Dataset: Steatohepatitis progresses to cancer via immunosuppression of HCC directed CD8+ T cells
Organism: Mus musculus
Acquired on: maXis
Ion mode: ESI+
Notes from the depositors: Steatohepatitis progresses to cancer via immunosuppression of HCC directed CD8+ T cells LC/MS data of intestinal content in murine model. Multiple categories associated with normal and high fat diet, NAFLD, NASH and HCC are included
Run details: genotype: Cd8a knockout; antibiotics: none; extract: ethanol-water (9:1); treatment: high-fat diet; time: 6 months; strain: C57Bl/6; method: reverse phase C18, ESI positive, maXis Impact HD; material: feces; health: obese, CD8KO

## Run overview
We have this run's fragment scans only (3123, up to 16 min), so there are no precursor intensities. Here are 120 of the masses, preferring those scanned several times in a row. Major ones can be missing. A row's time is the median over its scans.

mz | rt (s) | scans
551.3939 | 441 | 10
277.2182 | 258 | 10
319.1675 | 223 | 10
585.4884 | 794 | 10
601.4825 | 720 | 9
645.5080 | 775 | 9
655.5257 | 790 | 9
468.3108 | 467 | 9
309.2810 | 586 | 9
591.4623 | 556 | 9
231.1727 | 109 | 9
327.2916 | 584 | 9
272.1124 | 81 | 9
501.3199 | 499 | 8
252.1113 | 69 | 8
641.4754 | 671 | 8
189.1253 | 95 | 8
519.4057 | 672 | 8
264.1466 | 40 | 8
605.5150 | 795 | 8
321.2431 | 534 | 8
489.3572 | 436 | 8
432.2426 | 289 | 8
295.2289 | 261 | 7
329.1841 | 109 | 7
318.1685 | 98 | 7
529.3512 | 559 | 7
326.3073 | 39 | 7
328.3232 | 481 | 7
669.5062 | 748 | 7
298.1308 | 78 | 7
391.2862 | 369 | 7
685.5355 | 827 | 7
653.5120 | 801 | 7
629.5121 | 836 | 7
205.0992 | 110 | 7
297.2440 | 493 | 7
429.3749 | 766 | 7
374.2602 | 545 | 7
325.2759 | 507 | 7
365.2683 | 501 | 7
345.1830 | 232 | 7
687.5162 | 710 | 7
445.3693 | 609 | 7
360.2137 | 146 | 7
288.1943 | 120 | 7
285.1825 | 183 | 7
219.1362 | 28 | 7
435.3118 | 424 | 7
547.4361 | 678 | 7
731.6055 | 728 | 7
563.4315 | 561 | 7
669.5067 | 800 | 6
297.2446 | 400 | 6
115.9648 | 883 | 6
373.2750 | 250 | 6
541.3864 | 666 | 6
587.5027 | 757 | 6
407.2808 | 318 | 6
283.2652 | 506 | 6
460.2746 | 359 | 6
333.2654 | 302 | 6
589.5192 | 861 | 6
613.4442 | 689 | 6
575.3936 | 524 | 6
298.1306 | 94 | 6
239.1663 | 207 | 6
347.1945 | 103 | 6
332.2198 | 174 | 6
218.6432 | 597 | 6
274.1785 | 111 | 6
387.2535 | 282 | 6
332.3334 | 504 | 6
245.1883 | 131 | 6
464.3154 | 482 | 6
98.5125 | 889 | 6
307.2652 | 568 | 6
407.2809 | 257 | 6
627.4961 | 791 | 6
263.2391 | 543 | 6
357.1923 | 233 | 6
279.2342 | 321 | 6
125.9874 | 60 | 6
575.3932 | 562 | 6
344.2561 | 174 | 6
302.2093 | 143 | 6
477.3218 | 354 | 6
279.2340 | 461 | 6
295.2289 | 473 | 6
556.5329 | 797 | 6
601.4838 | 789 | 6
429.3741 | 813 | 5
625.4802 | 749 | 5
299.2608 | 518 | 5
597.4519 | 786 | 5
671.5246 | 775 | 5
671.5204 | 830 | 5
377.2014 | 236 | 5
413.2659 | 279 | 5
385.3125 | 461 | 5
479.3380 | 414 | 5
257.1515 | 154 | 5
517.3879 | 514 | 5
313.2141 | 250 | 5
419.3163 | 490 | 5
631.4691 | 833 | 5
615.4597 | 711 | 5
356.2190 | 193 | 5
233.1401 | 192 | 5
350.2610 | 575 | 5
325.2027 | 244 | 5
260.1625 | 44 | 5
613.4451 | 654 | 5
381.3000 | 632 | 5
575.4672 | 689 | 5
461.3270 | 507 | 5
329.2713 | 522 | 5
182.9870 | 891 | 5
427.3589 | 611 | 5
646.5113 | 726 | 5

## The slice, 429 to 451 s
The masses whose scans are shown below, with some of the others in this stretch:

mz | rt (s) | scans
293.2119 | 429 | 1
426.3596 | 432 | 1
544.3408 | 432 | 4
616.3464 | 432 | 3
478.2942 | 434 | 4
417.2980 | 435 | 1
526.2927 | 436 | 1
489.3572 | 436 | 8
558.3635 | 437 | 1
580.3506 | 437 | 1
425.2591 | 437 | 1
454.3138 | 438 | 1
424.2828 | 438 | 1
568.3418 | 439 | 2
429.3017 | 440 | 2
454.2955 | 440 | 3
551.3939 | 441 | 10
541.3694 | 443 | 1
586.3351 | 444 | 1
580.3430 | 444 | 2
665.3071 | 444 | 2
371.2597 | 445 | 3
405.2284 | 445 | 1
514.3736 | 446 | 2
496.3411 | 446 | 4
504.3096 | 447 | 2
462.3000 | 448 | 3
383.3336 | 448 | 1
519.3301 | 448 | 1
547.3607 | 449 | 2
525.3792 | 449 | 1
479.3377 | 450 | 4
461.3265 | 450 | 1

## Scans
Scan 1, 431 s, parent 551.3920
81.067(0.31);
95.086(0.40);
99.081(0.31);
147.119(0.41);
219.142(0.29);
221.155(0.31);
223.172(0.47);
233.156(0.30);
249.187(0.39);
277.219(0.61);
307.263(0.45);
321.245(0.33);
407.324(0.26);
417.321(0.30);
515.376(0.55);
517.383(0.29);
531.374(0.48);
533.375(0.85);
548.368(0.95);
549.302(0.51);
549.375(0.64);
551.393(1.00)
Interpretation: By mass alone: 147.119 C11H15+. No formula scored well. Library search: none.

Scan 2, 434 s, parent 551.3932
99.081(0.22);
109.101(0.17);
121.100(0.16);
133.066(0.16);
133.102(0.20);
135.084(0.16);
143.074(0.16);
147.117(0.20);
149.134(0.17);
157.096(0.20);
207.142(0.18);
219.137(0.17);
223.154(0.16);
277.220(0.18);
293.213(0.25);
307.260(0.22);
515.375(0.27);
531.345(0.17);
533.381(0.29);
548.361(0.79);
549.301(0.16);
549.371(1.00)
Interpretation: Precursor loses H2O to 533.381, 2 H2O to 515.375. By mass alone: 149.134 C11H17+. No formula scored well. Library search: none.

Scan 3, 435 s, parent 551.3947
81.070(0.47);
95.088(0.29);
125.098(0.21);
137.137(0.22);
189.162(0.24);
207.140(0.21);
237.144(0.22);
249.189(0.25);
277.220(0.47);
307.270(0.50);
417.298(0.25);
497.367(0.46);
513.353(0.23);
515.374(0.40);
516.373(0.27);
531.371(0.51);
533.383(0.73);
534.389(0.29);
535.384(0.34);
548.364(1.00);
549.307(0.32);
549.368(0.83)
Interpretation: Precursor loses H2O to 533.383, 2 H2O to 515.374, 3 H2O to 497.367. No formula scored well. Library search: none.

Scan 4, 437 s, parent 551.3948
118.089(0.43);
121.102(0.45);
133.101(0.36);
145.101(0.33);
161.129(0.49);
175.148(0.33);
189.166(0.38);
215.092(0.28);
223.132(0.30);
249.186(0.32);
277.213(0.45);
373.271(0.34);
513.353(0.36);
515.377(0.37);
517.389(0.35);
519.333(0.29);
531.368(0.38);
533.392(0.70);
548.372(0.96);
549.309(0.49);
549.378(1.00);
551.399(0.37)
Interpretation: Precursor loses 2 H2O to 515.377. By mass alone: 121.102 C9H13+. No formula scored well. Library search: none.

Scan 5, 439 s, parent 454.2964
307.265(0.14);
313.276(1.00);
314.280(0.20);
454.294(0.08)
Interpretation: Assigned ions: 313.276 C19H37O3+, 307.265 C20H35O2+. [M+H]+ of LPE 16:0, C21H44NO7P (rule-based lipid annotation).

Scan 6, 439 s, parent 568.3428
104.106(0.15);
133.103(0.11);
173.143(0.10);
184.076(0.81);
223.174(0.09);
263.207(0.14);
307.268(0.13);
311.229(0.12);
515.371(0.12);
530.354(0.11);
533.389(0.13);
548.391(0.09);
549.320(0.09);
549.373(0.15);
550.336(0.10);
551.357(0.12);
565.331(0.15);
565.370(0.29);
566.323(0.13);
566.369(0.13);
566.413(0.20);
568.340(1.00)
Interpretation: Precursor loses H2O to 550.336. Assigned product ions: 550.336 C30H49NO6P+, 307.268 C20H35O2+, 133.103 C10H13+. Best ion formula, uncertain: C30H51NO7P+.

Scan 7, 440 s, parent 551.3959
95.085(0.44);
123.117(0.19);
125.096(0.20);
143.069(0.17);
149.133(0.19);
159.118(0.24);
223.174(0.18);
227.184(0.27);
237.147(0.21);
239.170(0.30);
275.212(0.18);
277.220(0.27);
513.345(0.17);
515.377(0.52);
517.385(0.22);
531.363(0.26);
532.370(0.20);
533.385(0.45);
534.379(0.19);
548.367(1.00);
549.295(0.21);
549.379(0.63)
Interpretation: Precursor loses H2O to 533.385, 2 H2O to 515.377. By mass alone: 159.118 C12H15+. No formula scored well. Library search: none.

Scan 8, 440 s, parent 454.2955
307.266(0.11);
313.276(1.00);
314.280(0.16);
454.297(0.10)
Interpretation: LPE 16:0, C21H44NO7P, [M+H]+; lysophosphatidylethanolamine by its class-specific fragments.

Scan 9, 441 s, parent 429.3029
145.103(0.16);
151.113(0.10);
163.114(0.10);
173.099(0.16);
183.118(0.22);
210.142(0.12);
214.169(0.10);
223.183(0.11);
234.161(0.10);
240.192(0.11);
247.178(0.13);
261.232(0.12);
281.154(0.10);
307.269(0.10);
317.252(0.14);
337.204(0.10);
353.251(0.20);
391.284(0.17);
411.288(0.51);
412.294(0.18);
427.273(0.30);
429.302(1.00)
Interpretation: Best ion formula, uncertain: C27H41O4+.

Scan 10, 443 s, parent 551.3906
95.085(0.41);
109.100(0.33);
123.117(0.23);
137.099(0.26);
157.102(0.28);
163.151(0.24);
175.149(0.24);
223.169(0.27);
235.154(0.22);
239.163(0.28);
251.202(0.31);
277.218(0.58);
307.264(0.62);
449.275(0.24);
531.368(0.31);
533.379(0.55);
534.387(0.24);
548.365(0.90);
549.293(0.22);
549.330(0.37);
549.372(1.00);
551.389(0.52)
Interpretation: Precursor loses H2O to 533.379. Best ion formula, uncertain: C30H56NaO7+. This spectrum alone may not be enough to confirm it.

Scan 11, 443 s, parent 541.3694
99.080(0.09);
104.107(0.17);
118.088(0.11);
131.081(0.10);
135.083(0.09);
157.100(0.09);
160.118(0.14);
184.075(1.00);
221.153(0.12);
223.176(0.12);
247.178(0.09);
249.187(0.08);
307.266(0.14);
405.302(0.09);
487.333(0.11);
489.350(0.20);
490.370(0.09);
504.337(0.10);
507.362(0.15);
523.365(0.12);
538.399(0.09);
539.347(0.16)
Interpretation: By mass alone: 131.081 C5H11N2O2+, 118.088 C5H12NO2+, 104.107 C5H14NO+. No formula scored well. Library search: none.

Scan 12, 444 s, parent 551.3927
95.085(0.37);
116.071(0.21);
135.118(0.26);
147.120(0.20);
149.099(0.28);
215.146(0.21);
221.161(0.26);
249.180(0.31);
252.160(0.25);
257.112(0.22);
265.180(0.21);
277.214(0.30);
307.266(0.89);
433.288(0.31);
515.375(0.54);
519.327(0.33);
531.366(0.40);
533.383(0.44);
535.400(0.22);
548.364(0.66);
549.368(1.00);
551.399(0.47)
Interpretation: Precursor loses H2O to 533.383, 2 H2O to 515.375. By mass alone: 135.118 C10H15+, 116.071 C5H10NO2+. No formula scored well. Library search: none.

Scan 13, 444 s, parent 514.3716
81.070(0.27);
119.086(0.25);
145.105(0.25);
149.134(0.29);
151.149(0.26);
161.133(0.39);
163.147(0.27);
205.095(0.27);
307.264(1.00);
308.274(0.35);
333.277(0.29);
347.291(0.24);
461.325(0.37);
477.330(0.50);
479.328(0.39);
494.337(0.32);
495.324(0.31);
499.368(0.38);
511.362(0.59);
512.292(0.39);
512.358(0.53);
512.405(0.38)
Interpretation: By mass alone: 149.134 C11H17+, 119.086 C9H11+. No formula scored well. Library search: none.

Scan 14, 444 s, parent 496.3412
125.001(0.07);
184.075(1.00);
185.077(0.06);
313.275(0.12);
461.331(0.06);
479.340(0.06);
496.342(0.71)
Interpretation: Peaks explained: 313.275 C19H37O3+, 125.001 C2H6O4P+. Composition C24H51NO7P+; not identified further. Likely class: Glycerophospholipids.

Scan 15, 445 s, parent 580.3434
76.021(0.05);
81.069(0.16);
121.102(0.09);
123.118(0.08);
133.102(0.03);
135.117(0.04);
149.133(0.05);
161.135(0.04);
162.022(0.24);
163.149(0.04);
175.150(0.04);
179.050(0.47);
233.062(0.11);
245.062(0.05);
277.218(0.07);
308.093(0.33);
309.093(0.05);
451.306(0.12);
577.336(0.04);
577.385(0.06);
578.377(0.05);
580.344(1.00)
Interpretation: Assigned ions: 162.022 C5H8NO3S+, 149.133 C11H17+, 123.118 C9H15+, 121.102 C9H13+, 81.069 C6H9+, 76.021 C2H6NS+. Tentatively CC(C)=CCCC(C)=CCCC(C)=CCCC(C)=CCSCC(NC(=O)CCC(N)C(=O)O)C(=O)NCC(=O)O or a related isomer (C30H49N3O6S, [M+H]+).

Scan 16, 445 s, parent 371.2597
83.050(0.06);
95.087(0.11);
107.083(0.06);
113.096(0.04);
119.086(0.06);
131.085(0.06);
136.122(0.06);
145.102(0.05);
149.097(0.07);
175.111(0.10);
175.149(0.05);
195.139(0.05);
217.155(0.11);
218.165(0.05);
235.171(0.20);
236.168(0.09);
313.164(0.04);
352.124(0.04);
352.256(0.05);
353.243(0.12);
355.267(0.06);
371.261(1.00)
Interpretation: Fragment formulas: 235.171 C15H23O2+, 95.087 C7H11+. Composition C24H35O3+; not identified further.

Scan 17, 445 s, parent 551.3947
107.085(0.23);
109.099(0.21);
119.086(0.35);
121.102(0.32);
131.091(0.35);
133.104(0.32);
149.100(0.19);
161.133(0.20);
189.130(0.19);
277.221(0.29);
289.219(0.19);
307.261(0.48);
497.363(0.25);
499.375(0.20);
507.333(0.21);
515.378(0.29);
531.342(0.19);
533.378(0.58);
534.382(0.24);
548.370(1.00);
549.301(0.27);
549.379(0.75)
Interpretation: Precursor loses 2 H2O to 515.378, 3 H2O to 497.363. By mass alone: 121.102 C9H13+, 119.086 C9H11+. No formula scored well. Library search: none.

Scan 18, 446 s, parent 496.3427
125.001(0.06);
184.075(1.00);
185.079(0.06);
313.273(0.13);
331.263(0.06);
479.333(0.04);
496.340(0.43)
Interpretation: Fragment formulas: 331.263 C22H35O2+, 313.273 C19H37O3+, 125.001 C2H6O4P+. Composition C24H51NO7P+; not identified further.

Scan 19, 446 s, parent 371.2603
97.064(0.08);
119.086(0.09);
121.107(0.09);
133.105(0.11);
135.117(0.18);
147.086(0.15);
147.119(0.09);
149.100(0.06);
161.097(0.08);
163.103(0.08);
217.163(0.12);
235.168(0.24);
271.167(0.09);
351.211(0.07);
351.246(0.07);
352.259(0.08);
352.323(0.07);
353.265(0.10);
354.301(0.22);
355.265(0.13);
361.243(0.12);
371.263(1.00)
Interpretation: Best ion formula, uncertain: C24H35O3+. A better scan would help confirm this.

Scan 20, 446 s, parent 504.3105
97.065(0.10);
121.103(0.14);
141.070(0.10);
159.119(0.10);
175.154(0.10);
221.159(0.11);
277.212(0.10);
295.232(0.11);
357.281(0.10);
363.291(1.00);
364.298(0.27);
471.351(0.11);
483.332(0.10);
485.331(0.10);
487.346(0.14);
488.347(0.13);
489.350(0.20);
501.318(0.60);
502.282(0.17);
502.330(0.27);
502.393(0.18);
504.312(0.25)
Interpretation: Fragment formulas: 364.298 C19H43NO3P+, 363.291 C23H39O3+, 121.103 C9H13+. Fragments are those of a lysophosphatidylethanolamine. Mass fits LPE 20:3, C25H46NO7P, as [M+H]+. The chain is known only by its carbons and double bonds.

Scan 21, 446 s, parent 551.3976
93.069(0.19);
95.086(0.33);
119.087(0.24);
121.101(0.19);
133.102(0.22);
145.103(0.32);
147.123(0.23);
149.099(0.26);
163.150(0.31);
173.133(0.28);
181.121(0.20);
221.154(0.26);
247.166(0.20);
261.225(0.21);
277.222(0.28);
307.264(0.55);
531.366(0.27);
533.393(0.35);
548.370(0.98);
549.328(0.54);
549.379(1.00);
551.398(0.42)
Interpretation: By mass alone: 163.150 C12H19+, 147.123 C5H15N4O+, 145.103 C11H13+, 119.087 C9H11+, 95.086 C7H11+. No formula scored well. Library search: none.

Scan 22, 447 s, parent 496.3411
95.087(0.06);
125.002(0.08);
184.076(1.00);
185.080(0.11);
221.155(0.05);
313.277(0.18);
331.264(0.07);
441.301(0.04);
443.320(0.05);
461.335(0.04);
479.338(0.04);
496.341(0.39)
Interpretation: Composition C24H51NO7P+; not identified further. Likely class: Glycerophospholipids.

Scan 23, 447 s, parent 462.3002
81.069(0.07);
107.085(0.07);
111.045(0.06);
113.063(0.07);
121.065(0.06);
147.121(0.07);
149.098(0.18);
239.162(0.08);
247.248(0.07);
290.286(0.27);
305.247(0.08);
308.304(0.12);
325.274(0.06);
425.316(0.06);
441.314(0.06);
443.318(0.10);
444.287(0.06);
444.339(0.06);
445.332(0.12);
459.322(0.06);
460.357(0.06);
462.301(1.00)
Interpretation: Best ion formula, uncertain: C23H45NO6P+. A better scan would help confirm this.

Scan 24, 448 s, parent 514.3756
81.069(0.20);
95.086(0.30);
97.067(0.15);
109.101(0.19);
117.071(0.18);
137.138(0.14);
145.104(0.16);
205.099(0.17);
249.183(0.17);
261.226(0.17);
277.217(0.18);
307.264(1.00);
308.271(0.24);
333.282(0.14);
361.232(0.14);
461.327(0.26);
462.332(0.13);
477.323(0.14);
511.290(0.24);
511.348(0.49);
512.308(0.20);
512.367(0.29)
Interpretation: Best ion formula, uncertain: C28H52NO7+.

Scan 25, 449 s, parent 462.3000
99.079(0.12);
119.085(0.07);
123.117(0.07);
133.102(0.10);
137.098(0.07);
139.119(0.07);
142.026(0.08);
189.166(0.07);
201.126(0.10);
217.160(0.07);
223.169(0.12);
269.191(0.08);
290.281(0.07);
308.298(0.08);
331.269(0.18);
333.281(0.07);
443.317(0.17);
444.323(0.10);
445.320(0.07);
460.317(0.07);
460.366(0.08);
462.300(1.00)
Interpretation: Best ion formula, uncertain: C23H45NO6P+. A better scan would help confirm this.

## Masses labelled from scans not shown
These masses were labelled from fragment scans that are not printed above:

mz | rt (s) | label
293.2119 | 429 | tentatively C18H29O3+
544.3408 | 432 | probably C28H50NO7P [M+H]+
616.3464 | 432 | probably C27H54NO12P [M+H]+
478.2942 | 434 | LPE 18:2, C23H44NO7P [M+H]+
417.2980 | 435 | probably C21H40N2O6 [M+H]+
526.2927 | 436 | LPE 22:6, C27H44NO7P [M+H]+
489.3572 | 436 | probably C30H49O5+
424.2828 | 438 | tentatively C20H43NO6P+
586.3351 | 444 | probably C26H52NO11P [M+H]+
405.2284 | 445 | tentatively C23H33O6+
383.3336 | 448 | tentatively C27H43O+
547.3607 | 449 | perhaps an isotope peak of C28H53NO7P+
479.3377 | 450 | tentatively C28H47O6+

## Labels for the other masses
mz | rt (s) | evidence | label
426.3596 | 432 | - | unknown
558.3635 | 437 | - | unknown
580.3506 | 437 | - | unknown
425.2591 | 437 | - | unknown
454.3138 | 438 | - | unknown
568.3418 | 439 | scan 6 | tentatively C30H51NO7P+
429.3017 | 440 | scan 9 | tentatively C27H41O4+
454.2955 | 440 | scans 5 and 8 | LPE 16:0, C21H44NO7P [M+H]+
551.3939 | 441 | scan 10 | tentatively C30H56NaO7+
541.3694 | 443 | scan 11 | unknown
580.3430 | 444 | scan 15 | tentatively CC(C)=CCCC(C)=CCCC(C)=CCCC(C)=CCSCC(NC(=O)CCC(N)C(=O)O)C(=O)NCC(=O)O or an isomer, C30H49N3O6S [M+H]+
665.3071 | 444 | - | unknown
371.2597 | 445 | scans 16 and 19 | probably C24H35O3+
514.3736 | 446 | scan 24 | tentatively C28H52NO7+
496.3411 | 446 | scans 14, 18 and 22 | C24H51NO7P+
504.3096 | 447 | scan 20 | LPE 20:3, C25H46NO7P [M+H]+
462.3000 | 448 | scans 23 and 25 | tentatively C23H45NO6P+
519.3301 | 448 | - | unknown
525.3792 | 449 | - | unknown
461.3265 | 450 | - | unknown